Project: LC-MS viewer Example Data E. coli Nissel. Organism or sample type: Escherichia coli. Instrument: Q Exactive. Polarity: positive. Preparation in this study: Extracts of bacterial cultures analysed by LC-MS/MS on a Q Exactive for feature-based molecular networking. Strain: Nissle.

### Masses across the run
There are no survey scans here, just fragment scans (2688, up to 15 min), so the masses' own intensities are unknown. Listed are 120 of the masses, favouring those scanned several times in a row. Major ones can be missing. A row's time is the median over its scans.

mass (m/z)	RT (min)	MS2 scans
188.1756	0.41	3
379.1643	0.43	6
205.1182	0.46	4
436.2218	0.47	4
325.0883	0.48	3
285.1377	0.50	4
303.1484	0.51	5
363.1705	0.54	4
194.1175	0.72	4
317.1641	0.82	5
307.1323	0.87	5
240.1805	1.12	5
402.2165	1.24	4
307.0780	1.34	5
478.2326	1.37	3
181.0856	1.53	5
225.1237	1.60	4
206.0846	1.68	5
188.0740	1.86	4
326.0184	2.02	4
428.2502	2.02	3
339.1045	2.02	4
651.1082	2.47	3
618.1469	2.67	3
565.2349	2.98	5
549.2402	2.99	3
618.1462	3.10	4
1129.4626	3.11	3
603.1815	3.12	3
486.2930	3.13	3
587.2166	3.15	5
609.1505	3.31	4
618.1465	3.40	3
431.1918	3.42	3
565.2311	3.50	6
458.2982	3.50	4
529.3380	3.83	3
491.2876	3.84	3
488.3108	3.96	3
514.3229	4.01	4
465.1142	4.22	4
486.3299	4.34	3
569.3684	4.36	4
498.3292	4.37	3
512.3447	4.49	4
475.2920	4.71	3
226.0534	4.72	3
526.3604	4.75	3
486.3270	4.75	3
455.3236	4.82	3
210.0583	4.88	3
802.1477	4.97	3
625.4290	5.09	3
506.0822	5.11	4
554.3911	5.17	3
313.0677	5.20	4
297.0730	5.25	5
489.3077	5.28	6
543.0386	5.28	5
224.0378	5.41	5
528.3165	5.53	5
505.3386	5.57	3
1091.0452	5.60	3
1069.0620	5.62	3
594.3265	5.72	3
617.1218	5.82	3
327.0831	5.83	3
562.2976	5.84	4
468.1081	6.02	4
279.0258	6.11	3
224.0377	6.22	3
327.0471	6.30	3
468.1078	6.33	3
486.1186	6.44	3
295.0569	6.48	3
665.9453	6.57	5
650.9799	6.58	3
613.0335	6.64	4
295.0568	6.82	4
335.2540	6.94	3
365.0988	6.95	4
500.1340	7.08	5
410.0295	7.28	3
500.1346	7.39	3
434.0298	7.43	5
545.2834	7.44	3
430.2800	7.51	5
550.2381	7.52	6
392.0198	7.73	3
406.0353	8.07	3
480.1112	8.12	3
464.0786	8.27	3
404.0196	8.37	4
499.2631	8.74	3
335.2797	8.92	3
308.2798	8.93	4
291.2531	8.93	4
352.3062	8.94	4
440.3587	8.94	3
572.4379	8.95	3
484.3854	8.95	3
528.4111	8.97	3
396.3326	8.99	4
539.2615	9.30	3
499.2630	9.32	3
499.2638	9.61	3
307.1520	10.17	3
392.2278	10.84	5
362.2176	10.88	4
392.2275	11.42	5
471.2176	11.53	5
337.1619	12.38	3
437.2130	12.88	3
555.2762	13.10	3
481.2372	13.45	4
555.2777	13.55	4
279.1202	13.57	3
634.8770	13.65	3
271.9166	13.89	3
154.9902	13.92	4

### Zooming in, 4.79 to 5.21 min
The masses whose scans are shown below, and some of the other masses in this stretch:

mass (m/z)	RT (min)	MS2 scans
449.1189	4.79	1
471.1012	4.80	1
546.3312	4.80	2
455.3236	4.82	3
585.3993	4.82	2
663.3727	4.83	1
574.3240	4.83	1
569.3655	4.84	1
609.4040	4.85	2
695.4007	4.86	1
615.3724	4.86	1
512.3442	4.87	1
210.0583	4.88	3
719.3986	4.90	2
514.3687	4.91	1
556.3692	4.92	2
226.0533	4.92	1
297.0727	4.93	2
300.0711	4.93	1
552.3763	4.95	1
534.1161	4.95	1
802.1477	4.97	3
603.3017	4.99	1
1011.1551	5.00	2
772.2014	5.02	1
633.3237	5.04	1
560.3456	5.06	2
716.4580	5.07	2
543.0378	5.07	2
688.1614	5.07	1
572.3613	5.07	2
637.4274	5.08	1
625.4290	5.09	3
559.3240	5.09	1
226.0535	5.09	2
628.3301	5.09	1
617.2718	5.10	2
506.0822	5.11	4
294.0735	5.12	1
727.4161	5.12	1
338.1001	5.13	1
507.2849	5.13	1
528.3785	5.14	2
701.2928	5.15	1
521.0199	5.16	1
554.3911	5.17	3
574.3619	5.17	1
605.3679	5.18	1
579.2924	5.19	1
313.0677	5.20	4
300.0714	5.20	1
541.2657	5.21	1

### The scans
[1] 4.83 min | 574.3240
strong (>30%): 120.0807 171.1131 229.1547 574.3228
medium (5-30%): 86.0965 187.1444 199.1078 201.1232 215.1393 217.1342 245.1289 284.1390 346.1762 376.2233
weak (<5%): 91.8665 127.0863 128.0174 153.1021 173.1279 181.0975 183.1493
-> Ion C29H44N5O7+, likely [M+H]+ of C29H43N5O7; structure open.

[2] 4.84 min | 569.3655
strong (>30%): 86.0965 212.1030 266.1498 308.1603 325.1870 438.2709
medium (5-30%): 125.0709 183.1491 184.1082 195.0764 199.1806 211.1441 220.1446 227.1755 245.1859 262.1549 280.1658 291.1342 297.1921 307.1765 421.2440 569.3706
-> Ion C27H49N6O7+, likely [M+H]+ of C27H48N6O7; structure open.

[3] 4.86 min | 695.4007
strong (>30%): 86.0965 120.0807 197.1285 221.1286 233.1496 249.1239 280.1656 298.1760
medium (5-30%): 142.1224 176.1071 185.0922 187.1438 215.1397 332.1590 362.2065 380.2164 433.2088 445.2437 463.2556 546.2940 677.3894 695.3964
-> Ion C33H55N6O10+, likely [M+H]+ of C33H54N6O10; structure open. Likely class: Polypeptides.

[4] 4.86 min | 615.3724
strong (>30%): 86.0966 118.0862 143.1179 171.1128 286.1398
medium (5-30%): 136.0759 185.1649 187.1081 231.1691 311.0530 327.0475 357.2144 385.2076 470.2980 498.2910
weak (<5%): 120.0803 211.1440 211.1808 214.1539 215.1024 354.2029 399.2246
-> Ion C28H51N6O9+, likely [M+H]+ of C28H50N6O9; structure open. Likely class: Carboxylic acids and derivatives.

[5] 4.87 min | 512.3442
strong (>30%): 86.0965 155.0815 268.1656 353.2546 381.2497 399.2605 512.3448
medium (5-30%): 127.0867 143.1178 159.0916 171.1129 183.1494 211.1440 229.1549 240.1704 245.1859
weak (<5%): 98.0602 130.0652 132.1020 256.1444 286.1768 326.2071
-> Ion C25H46N5O6+, likely [M+H]+ of C25H45N5O6; structure open.

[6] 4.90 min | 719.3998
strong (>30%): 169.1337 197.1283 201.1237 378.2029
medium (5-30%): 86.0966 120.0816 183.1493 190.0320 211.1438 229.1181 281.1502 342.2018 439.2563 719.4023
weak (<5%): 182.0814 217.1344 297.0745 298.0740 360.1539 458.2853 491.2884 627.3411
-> Ion C35H55N6O10+, likely [M+H]+ of C35H54N6O10; structure open. Likely class: Polypeptides.

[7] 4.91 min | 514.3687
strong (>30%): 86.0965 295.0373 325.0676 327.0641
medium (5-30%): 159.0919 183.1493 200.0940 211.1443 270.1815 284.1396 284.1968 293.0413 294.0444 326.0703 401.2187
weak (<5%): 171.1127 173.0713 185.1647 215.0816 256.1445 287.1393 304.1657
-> Low-mass fragments fit 159.0919 C10H11N2+, 86.0965 C5H12N+. Often a marker: 86.0965 (leucine or isoleucine immonium); isomers are possible. No confident formula. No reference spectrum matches.

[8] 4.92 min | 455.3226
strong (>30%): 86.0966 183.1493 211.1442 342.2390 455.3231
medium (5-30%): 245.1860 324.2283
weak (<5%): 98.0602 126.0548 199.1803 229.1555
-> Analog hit: diprotin A | CCC(C)C(N)C(=O)N1CCCC1C(=O)NC(C(=O)O)C(C)CC | [M+H]+ | delta +113.0841 | +C6H11NO. Likely C23H42N4O5, observed as [M+H]+. Reads as a leucine or isoleucine residue added. Treat the relationship as a lead only.

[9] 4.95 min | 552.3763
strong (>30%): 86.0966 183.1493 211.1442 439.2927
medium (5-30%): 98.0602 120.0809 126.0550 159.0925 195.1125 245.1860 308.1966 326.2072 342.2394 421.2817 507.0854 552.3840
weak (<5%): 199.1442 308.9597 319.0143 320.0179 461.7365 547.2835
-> Ion C28H50N5O6+, likely [M+H]+ of C28H49N5O6; structure open. Likely class: Polypeptides.

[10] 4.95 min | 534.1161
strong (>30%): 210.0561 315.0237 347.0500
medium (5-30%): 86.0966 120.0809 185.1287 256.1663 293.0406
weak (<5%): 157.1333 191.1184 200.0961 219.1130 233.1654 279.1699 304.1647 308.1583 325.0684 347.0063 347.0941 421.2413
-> Low-mass fragments fit 120.0809 C8H10N+, 86.0966 C5H12N+. Often a marker: 120.0809 (phenylalanine immonium), 86.0966 (leucine or isoleucine immonium); isomers are possible. No confident formula. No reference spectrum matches.

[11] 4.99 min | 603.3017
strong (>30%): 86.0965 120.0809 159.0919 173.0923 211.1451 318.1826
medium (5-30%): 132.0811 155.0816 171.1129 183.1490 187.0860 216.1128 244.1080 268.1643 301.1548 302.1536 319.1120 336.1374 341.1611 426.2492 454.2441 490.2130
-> Low-mass fragments fit 173.0923 C7H13N2O3+, 159.0919 C10H11N2+, 155.0816 C7H11N2O2+, 120.0809 C8H10N+, 86.0965 C5H12N+. Often a marker: 159.0919 (tryptophan immonium), 120.0809 (phenylalanine immonium), 86.0965 (leucine or isoleucine immonium); isomers are possible. No confident formula. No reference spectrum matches.

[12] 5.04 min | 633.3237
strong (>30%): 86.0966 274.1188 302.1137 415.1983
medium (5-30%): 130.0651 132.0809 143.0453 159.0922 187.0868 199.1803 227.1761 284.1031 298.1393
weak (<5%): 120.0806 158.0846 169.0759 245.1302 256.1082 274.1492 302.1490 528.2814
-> Ion C30H45N6O9+, likely [M+H]+ of C30H44N6O9; structure open. Likely class: Polypeptides.

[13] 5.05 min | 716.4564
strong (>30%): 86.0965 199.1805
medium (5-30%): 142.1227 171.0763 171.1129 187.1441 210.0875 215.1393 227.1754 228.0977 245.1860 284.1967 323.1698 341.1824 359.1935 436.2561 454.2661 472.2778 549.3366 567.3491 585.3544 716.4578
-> Ion C33H62N7O10+, likely [M+H]+ of C33H61N7O10; structure open. Likely class: Carboxylic acids and derivatives.

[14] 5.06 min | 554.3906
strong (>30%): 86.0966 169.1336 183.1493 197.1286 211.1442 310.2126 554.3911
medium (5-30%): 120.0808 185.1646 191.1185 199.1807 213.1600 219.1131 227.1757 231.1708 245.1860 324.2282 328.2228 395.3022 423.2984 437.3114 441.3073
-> Ion C28H52N5O6+, likely [M+H]+ of C28H51N5O6; structure open. Likely class: Polypeptides.

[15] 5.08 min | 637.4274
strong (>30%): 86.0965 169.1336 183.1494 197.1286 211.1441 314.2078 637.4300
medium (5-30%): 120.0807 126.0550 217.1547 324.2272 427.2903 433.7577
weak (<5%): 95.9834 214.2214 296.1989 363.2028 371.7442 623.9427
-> Ion C32H57N6O7+, likely [M+H]+ of C32H56N6O7; structure open. Likely class: Polypeptides.

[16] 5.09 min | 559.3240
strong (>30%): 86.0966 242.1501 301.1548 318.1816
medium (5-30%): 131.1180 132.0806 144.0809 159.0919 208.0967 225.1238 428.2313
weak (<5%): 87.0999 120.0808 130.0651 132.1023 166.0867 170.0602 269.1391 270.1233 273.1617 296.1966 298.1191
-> Ion C28H43N6O6+, likely [M+H]+ of C28H42N6O6; structure open. Likely class: Polypeptides.

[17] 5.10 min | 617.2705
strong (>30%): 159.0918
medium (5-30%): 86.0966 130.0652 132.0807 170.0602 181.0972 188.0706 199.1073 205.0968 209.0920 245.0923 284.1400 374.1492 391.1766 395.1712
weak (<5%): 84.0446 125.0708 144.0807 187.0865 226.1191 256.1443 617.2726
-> Ion C32H37N6O7+, likely [M+H]+ of C32H36N6O7; structure open. Likely class: Polypeptides.
Ranked candidates for C32H36N6O7 [M+H]+:
NC(CCC(=O)O)C(=O)N1CCCC1C(=O)NC(Cc1c[nH]c2ccccc12)C(=O)NC(Cc1c[nH]c2ccccc12)C(=O)O (in silico) (0.17)
none of these (0.83)

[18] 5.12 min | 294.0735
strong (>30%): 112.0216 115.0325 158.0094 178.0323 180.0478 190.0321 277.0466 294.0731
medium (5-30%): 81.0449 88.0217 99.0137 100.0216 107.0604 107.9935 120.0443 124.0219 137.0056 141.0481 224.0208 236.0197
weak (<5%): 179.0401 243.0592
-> Ion C13H16N3OS2+, likely [M+H]+ of C13H15N3OS2; structure open.
Ranked candidates for C13H15N3OS2 [M+H]+:
NCC1=CSC(C2CSC(c3ccccc3O)=N2)N1 (in silico) (0.18)
none of these (0.82)

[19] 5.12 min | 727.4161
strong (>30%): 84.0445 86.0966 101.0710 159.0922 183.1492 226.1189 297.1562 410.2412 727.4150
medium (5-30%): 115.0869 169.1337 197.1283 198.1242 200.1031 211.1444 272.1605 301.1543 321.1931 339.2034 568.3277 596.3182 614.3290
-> Ion C36H55N8O8+, likely [M+H]+ of C36H54N8O8; structure open. Likely class: Polypeptides.

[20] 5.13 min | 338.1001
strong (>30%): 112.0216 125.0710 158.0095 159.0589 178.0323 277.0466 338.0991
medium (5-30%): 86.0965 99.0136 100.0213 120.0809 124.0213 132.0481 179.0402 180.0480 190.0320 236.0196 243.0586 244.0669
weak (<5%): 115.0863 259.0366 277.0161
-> Ion C15H20N3O2S2+, likely [M+H]+ of C15H19N3O2S2; structure open.

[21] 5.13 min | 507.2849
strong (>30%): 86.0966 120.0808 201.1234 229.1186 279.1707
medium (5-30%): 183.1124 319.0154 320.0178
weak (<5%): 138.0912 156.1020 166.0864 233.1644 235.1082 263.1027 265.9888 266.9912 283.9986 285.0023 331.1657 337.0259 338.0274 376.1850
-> Ion C25H39N4O7+, likely [M+H]+ of C25H38N4O7; structure open. Likely class: Polypeptides.

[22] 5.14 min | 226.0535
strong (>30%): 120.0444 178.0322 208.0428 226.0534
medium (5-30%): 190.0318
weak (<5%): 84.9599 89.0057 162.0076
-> Ion C10H12NO3S+, likely [M+H]+ of C10H11NO3S; structure open.
Ranked candidates for C10H11NO3S [M+H]+:
OCC1N=C(c2ccccc2O)SC1O (in silico) (0.05)
Oc1ccccc1C1=NC(C(O)O)CS1 (in silico) (0.04)
OCC1(O)CSC(c2ccccc2O)=N1 (in silico) (0.03)
none of these (0.88)

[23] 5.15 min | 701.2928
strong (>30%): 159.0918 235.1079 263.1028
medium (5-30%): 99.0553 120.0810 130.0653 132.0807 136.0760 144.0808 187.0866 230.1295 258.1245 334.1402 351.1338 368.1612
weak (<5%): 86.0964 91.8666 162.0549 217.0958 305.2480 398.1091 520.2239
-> Ion C36H41N6O9+, likely [M+H]+ of C36H40N6O9; structure open. Likely class: Polypeptides.
Ranked candidates for C36H40N6O9 [M+H]+:
CC(NC(=O)C(Cc1ccccc1)NC(=O)C(N)CC(=O)O)C(=O)NC(Cc1c[nH]c2ccccc12)C(=O)NC(Cc1ccc(O)cc1)C(=O)O (in silico) (0.22)
none of these (0.78)

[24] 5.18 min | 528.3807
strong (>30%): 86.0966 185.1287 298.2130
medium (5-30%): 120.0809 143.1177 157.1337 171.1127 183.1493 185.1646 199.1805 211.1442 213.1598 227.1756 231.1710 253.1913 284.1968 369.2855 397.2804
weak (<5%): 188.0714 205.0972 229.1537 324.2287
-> Low-mass fragments fit 157.1337 C8H17N2O+, 120.0809 C8H10N+, 86.0966 C5H12N+. Often a marker: 86.0966 (leucine or isoleucine immonium); isomers are possible. Formula candidates: C31H50N3O4+, score 0.17. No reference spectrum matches.

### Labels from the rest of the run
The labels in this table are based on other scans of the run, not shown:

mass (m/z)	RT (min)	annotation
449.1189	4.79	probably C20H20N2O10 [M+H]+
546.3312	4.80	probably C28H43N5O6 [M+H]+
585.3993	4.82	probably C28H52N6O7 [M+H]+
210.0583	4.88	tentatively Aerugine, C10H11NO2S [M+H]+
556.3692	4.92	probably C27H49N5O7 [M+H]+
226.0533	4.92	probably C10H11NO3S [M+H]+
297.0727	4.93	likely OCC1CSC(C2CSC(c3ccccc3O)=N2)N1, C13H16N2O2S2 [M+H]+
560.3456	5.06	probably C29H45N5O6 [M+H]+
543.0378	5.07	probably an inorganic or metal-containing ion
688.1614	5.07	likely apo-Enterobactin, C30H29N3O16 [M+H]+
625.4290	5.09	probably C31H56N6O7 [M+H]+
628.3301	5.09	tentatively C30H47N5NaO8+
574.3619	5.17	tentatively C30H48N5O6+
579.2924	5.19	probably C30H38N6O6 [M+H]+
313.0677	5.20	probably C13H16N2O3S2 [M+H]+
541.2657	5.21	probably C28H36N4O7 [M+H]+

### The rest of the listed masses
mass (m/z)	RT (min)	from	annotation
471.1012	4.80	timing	probably [M+Na]+ of the molecule that gives 449.1189 (C20H20N2O10)
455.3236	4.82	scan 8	probably C23H42N4O5 [M+H]+
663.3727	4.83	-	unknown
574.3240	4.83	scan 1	probably C29H43N5O7 [M+H]+
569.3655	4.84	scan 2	probably C27H48N6O7 [M+H]+
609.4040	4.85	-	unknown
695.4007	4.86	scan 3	probably C33H54N6O10 [M+H]+
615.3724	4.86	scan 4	probably C28H50N6O9 [M+H]+
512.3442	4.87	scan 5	probably C25H45N5O6 [M+H]+
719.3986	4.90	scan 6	probably C35H54N6O10 [M+H]+
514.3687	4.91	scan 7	unknown
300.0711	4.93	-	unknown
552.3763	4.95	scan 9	probably C28H49N5O6 [M+H]+
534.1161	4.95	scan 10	unknown
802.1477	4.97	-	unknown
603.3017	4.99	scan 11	unknown
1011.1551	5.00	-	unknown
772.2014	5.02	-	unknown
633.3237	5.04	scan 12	probably C30H44N6O9 [M+H]+
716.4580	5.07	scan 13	probably C33H61N7O10 [M+H]+
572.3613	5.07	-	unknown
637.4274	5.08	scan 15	probably C32H56N6O7 [M+H]+
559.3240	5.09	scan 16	probably C28H42N6O6 [M+H]+
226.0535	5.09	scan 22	probably C10H11NO3S [M+H]+
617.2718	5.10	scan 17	probably C32H36N6O7 [M+H]+
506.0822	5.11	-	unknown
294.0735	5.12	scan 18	probably C13H15N3OS2 [M+H]+
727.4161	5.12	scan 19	probably C36H54N8O8 [M+H]+
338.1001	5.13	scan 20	probably C15H19N3O2S2 [M+H]+
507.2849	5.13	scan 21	probably C25H38N4O7 [M+H]+
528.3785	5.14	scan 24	unknown
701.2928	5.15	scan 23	probably C36H40N6O9 [M+H]+
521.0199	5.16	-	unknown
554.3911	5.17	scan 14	probably C28H51N5O6 [M+H]+
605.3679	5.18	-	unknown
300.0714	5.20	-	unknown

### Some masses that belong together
- At 4.79 min, 2 masses probably come from one molecule, C20H20N2O10: 449.1189 [M+H]+ and 471.1012 [M+Na]+.